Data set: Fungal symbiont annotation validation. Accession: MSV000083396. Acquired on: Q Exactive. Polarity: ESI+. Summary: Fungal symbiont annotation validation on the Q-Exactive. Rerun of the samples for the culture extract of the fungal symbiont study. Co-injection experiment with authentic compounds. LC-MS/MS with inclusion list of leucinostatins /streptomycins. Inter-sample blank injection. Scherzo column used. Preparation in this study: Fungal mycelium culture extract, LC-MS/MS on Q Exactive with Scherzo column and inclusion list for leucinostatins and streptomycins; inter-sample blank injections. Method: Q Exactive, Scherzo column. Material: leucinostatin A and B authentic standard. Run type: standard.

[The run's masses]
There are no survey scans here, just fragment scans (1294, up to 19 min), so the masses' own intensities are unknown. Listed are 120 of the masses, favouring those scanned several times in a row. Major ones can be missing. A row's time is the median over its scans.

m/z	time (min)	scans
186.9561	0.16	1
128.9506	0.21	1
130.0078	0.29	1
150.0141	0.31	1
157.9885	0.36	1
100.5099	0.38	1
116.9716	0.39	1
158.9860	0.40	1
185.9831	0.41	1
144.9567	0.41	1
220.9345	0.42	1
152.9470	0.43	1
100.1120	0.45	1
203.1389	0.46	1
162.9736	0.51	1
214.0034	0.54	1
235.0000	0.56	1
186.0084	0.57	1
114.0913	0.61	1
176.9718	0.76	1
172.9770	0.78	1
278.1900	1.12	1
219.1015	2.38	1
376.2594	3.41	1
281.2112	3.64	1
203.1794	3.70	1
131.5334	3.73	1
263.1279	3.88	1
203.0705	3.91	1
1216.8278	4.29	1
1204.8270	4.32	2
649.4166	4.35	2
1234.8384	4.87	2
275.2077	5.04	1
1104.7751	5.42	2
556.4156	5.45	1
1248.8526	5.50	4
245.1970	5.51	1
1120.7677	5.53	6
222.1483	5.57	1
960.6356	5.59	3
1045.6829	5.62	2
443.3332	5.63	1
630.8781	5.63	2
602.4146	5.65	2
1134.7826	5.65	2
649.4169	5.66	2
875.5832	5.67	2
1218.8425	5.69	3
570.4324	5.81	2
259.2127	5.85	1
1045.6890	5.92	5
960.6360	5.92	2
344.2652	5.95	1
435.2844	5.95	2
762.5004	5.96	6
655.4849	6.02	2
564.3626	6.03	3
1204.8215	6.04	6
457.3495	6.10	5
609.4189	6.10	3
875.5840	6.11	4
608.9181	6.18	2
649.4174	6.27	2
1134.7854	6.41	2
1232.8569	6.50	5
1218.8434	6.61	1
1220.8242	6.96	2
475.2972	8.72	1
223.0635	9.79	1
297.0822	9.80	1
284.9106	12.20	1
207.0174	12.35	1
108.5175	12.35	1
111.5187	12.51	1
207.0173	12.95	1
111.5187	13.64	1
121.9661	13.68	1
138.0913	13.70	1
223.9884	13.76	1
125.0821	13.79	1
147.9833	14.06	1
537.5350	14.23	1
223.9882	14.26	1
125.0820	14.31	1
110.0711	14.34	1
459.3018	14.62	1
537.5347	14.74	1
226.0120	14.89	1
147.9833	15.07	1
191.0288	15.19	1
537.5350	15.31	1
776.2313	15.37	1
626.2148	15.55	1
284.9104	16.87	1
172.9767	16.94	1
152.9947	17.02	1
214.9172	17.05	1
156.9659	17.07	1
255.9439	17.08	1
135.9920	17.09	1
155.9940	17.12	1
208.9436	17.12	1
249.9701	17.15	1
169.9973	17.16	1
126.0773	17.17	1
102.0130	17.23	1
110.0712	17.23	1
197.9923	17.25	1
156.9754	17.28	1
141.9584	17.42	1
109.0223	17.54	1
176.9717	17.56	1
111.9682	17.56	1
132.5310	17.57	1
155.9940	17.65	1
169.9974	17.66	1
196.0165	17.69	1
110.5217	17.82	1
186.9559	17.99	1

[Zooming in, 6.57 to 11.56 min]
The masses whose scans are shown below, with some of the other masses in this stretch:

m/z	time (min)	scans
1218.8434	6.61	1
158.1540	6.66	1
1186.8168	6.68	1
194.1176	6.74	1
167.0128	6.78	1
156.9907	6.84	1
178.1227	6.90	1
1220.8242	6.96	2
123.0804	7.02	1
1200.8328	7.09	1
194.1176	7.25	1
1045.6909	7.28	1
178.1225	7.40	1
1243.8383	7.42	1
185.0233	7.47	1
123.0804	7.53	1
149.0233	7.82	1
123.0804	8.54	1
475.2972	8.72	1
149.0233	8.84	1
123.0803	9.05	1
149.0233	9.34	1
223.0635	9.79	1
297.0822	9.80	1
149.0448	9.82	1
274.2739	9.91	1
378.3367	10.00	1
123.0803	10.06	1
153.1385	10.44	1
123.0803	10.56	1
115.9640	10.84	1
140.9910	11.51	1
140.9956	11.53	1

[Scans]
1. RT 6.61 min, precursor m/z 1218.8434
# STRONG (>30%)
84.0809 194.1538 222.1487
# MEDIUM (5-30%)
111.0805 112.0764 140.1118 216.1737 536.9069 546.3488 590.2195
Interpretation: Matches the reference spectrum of Leucinostatin A. Formula C62H111N11O13, ion [M+H]+, structure CCC(=O)CC(O)CC(C)CC(NC(=O)C1CC(C)CN1C(=O)C=CC(C)CC)C(=O)NC(C(=O)NC(C)(C)C(=O)NC(CC(C)C)C(=O)NC(CC(C)C)C(=O)NC(C)(C)C(=O)NC(C)(C)C(=O)NCCC(=O)NC(C)CN(C)C)C(O)C(C)C. Isomers are not excluded.
Annotated peaks:
  222.1487 = C13H20NO2+
  194.1538 = C12H20NO+
  112.0764 = C6H10NO+
  111.0805 = C7H11O+
  84.0809 = C5H10N+

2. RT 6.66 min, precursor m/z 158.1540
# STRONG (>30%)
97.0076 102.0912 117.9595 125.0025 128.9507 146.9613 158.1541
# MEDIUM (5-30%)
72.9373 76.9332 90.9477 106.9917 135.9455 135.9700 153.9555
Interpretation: Tentative composition C9H20NO+. Some main peaks are unassigned, so the spectrum may be mixed.

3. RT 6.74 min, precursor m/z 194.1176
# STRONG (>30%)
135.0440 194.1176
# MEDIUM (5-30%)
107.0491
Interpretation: Ion formula C11H16NO2+; adduct and structure open. Estimated probability 0.99.
Annotated peaks:
  194.1176 = precursor
  135.0440 = C8H7O2+
  107.0491 = C7H7O+

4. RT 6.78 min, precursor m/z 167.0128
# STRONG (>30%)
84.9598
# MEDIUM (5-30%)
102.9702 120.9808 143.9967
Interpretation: Reads as inorganic or metal-containing ion. Estimated probability 0.80.

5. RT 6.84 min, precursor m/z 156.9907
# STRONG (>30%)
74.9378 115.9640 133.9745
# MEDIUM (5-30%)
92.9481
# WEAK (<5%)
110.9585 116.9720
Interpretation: Reads as inorganic or metal-containing ion. Estimated probability 0.80.

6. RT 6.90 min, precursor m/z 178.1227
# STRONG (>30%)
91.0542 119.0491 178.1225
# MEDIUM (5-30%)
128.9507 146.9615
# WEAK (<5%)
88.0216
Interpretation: Ion formula C11H16NO+; adduct and structure open. Estimated probability 1.00.
Annotated peaks:
  178.1225 = precursor
  119.0491 = C8H7O+
  91.0542 = C7H7+

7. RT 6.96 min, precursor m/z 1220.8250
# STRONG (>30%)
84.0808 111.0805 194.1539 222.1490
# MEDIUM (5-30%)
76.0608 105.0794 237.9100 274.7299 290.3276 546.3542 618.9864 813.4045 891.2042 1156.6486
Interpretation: Ion C61H110N11O14+, likely [M+H]+ of C61H109N11O14; structure open. Estimated probability 0.90.
Ranked candidates for C61H109N11O14 [M+H]+:
  CCC(=O)CC(O)CC(C)CC(NC(=O)C1CC(C)CN1C(=O)C=CC(C)CC)C(=O)NC(C(=O)NC(C)(C)C(=O)NC(CC(C)C)C(=O)NC(CC(C)C)C(=O)NC(C)(C)C(=O)NC(C)(C)C(=O)NCCC(=O)NC(C)CCON)C(O)C(C)C (in silico) 0.14
  something else 0.86
Annotated peaks:
  222.1490 = C13H20NO2+
  194.1539 = C12H20NO+
  111.0805 = C7H11O+
  84.0808 = C5H10N+

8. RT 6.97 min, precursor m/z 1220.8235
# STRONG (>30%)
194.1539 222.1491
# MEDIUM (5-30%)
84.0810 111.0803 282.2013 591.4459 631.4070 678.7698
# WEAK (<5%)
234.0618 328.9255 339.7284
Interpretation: Ion C61H110N11O14+, likely [M+H]+ of C61H109N11O14; structure open. Estimated probability 0.91.
Ranked candidates for C61H109N11O14 [M+H]+:
  CCC(=O)CC(O)CC(C)CC(NC(=O)C1CC(C)CN1C(=O)C=CC(C)CC)C(=O)NC(C(=O)NC(C)(C)C(=O)NC(CC(C)C)C(=O)NC(CC(C)C)C(=O)NC(C)(C)C(=O)NC(C)(C)C(=O)NCCC(=O)NC(C)CCON)C(O)C(C)C (in silico) 0.14
  something else 0.86
Annotated peaks:
  234.0618 = C9H8N5O3+
  222.1491 = C13H20NO2+
  194.1539 = C12H20NO+
  111.0803 = C7H11O+
  84.0810 = C5H10N+

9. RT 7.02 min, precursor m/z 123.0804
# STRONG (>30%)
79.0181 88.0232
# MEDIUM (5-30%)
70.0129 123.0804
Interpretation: Ion C8H11O+, likely [M+H]+ of C8H10O; structure open. Estimated probability 0.89.
Ranked candidates for C8H10O [M+H]+:
  4-Methylbenzyl alcohol, Cc1ccc(CO)cc1 0.26
  something else 0.74
Annotated peaks:
  123.0804 = precursor
  79.0181 = C5H3O+

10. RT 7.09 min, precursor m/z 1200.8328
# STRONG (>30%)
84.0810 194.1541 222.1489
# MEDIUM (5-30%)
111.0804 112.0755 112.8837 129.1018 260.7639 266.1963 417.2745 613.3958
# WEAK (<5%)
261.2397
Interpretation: Tentatively CCC(=O)C=CCC(C)CC(NC(=O)C1CC(C)CN1C(=O)C=CC(C)CC)C(=O)NC(C(=O)NC(C)(C)C(=O)NC(CC(C)C)C(=O)NC(CC(C)C)C(=O)NC(C)(C)C(=O)NC(C)(C)C(=O)NCCC(=O)NC(C)CN(C)C)C(O)C(C)C or a related isomer (C62H109N11O12, [M+H]+). Estimated probability 0.51.
Ranked candidates:
  CCC(=O)C=CCC(C)CC(NC(=O)C1CC(C)CN1C(=O)C=CC(C)CC)C(=O)NC(C(=O)NC(C)(C)C(=O)NC(CC(C)C)C(=O)NC(CC(C)C)C(=O)NC(C)(C)C(=O)NC(C)(C)C(=O)NCCC(=O)NC(C)CN(C)C)C(O)C(C)C as [M+H]+ 0.42
  Leucinostatin A, CCC(=O)CC(O)CC(C)CC(NC(=O)C1CC(C)CN1C(=O)C=CC(C)CC)C(=O)NC(C(=O)NC(C)(C)C(=O)NC(CC(C)C)C(=O)NC(CC(C)C)C(=O)NC(C)(C)C(=O)NC(C)(C)C(=O)NCCC(=O)NC(C)CN(C)C)C(O)C(C)C as [M+H-H2O]+ 0.05
  something else 0.53
Annotated peaks:
  417.2745 = C24H37N2O4+
  266.1963 = C12H28NO5+
  261.2397 = C11H29N6O+
  222.1489 = C13H20NO2+
  194.1541 = C12H20NO+
  129.1018 = C6H13N2O+
  112.0755 = C6H10NO+
  111.0804 = C7H11O+
  84.0810 = C5H10N+

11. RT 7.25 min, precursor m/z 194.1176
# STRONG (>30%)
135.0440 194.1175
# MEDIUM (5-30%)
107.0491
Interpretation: Ion formula C11H16NO2+; adduct and structure open. Estimated probability 0.99.
Annotated peaks:
  194.1175 = precursor
  135.0440 = C8H7O2+
  107.0491 = C7H7O+

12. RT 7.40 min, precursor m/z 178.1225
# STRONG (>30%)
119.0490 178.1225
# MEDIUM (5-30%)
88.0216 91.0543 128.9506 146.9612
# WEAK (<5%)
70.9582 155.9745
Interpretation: Ion formula C11H16NO+; adduct and structure open. Estimated probability 1.00.
Annotated peaks:
  178.1225 = precursor
  119.0490 = C8H7O+
  91.0543 = C7H7+

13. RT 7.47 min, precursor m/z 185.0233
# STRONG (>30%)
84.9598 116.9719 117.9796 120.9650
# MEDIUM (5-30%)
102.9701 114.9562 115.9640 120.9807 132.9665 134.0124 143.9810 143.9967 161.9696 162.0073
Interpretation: Reads as inorganic or metal-containing ion. Estimated probability 0.80.

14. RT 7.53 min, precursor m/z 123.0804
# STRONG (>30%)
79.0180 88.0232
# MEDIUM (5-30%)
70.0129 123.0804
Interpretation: Ion C8H11O+, likely [M+H]+ of C8H10O; structure open. Estimated probability 0.88.
Ranked candidates for C8H10O [M+H]+:
  4-Methylbenzyl alcohol, Cc1ccc(CO)cc1 0.26
  something else 0.74
Annotated peaks:
  123.0804 = precursor
  79.0180 = C5H3O+

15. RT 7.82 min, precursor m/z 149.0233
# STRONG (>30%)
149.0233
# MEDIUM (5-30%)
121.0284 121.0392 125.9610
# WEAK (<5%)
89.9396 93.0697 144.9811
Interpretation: Ion formula C8H5O3+; adduct and structure open.

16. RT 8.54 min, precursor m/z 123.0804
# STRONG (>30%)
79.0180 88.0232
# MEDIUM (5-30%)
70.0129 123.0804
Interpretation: Ion C8H11O+, likely [M+H]+ of C8H10O; structure open. Estimated probability 0.87.
Ranked candidates for C8H10O [M+H]+:
  4-Methylbenzyl alcohol, Cc1ccc(CO)cc1 0.26
  something else 0.74
Annotated peaks:
  123.0804 = precursor
  79.0180 = C5H3O+

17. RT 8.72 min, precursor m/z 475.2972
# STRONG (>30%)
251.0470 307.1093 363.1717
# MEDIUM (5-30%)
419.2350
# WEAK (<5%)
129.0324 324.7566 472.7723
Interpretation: Ion C28H44O4P+, likely [M+H]+ of C28H43O4P; structure open. Estimated probability 0.98.
Ranked candidates for C28H43O4P [M+H]+:
  bis(2,4-ditert-butylphenyl) hydrogen phosphate, CC(C)(C)c1ccc(OP(=O)(O)Oc2ccc(C(C)(C)C)cc2C(C)(C)C)c(C(C)(C)C)c1 0.35
  something else 0.65
Annotated peaks:
  419.2350 = C24H36O4P+
  363.1717 = C20H28O4P+
  307.1093 = C16H20O4P+
  251.0470 = C12H12O4P+

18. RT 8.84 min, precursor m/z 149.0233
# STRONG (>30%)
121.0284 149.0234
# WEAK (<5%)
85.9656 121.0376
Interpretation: Ion formula C8H5O3+; adduct and structure open. Estimated probability 0.98.
Annotated peaks:
  149.0234 = precursor
  121.0284 = C7H5O2+

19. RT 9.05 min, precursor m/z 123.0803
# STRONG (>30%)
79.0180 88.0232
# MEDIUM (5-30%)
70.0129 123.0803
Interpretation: Ion C8H11O+, likely [M+H]+ of C8H10O; structure open. Estimated probability 0.89.
Ranked candidates for C8H10O [M+H]+:
  4-Methylbenzyl alcohol, Cc1ccc(CO)cc1 0.26
  something else 0.74
Annotated peaks:
  123.0803 = precursor
  79.0180 = C5H3O+

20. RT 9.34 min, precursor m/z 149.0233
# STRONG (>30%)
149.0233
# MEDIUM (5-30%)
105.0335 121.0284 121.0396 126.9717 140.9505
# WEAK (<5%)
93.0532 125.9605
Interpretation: Ion formula C8H5O3+; adduct and structure open. Estimated probability 0.95.
Annotated peaks:
  149.0233 = precursor
  121.0284 = C7H5O2+
  105.0335 = C7H5O+

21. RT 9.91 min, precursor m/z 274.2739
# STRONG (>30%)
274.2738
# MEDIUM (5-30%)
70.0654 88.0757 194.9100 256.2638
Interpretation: Ion C16H36NO2+, likely [M+H]+ of C16H35NO2; structure open. Estimated probability 0.91.
Ranked candidates:
  Lauryldiethanolamine, CCCCCCCCCCCCN(CCO)CCO as [M+H]+ 0.34
  Palmitic acid, CCCCCCCCCCCCCCCC(=O)O as [M+NH4]+ 0.08
  something else 0.58
Annotated peaks:
  274.2738 = precursor
  256.2638 = C16H34NO+
  88.0757 = C4H10NO+
  70.0654 = C4H8N+

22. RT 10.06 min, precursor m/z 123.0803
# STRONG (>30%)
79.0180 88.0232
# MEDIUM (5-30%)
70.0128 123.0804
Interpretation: Ion C8H11O+, likely [M+H]+ of C8H10O; structure open. Estimated probability 0.88.
Ranked candidates for C8H10O [M+H]+:
  4-Methylbenzyl alcohol, Cc1ccc(CO)cc1 0.26
  something else 0.74
Annotated peaks:
  123.0804 = precursor
  79.0180 = C5H3O+

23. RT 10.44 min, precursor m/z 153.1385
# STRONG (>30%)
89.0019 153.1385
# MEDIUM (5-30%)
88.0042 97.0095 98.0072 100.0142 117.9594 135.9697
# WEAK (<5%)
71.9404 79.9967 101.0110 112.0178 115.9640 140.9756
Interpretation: Tentative composition C9H17N2+. The call may need more than this one scan.

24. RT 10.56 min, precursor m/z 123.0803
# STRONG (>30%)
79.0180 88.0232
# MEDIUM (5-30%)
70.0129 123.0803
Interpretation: Ion C8H11O+, likely [M+H]+ of C8H10O; structure open. Estimated probability 0.95.
Annotated peaks:
  123.0803 = precursor
  79.0180 = C5H3O+

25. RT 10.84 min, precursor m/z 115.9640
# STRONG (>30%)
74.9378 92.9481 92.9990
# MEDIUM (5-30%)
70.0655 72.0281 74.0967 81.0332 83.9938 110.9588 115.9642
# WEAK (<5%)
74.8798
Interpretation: Unknown.

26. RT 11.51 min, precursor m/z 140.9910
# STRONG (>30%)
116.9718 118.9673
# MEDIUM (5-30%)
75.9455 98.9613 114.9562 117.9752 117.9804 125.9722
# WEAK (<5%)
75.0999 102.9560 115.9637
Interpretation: Reads as inorganic or metal-containing ion. Estimated probability 0.80.

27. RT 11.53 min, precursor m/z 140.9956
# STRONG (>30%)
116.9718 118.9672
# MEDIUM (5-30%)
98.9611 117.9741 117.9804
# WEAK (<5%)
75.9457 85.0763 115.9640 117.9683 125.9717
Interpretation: Reads as inorganic or metal-containing ion. Estimated probability 0.80.

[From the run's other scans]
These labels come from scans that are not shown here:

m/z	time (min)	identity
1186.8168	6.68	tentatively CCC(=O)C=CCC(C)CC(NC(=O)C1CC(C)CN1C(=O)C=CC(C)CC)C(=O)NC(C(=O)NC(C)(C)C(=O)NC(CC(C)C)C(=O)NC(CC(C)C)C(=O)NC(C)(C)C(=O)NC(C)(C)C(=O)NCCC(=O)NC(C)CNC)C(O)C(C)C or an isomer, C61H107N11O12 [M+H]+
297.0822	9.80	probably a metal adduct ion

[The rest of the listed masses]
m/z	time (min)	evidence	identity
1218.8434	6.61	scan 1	putatively Leucinostatin A or an isomer, C62H111N11O13 [M+H]+
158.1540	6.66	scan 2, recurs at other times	tentatively C9H20NO+ (the spectrum may be mixed) (perhaps background, or a peak's tail)
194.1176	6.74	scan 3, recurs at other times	C11H16NO2+ (perhaps background, or a peak's tail)
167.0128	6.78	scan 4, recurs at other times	probably an inorganic or metal-containing ion (perhaps background, or a peak's tail)
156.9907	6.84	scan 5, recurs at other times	probably an inorganic or metal-containing ion (perhaps background, or a peak's tail)
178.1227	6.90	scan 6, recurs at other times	C11H16NO+ (perhaps background, or a peak's tail)
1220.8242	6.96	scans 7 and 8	probably C61H109N11O14 [M+H]+
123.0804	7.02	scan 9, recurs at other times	probably C8H10O [M+H]+ (perhaps background, or a peak's tail)
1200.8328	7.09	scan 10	tentatively CCC(=O)C=CCC(C)CC(NC(=O)C1CC(C)CN1C(=O)C=CC(C)CC)C(=O)NC(C(=O)NC(C)(C)C(=O)NC(CC(C)C)C(=O)NC(CC(C)C)C(=O)NC(C)(C)C(=O)NC(C)(C)C(=O)NCCC(=O)NC(C)CN(C)C)C(O)C(C)C or an isomer, C62H109N11O12 [M+H]+
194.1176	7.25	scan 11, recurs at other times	C11H16NO2+ (perhaps background, or a peak's tail)
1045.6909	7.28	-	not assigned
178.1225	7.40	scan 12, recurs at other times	C11H16NO+ (perhaps background, or a peak's tail)
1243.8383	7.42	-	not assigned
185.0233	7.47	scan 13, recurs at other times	probably an inorganic or metal-containing ion (perhaps background, or a peak's tail)
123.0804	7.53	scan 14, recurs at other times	probably C8H10O [M+H]+ (perhaps background, or a peak's tail)
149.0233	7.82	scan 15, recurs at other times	probably C8H5O3+ (perhaps background, or a peak's tail)
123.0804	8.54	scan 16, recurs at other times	probably C8H10O [M+H]+ (perhaps background, or a peak's tail)
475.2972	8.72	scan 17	probably C28H43O4P [M+H]+
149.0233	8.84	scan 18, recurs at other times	C8H5O3+ (perhaps background, or a peak's tail)
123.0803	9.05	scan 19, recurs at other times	probably C8H10O [M+H]+ (perhaps background, or a peak's tail)
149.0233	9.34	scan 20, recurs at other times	C8H5O3+ (perhaps background, or a peak's tail)
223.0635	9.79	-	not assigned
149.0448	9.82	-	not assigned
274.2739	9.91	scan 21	probably C16H35NO2 [M+H]+
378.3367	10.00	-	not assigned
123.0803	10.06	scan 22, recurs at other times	probably C8H10O [M+H]+ (perhaps background, or a peak's tail)
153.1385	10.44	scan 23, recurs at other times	tentatively C9H17N2+ (perhaps background, or a peak's tail)
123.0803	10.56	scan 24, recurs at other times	probably C8H10O [M+H]+ (perhaps background, or a peak's tail)
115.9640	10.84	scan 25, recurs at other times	not assigned (perhaps background, or a peak's tail)
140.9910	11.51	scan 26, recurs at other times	probably an inorganic or metal-containing ion (perhaps background, or a peak's tail)
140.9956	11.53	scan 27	probably an inorganic or metal-containing ion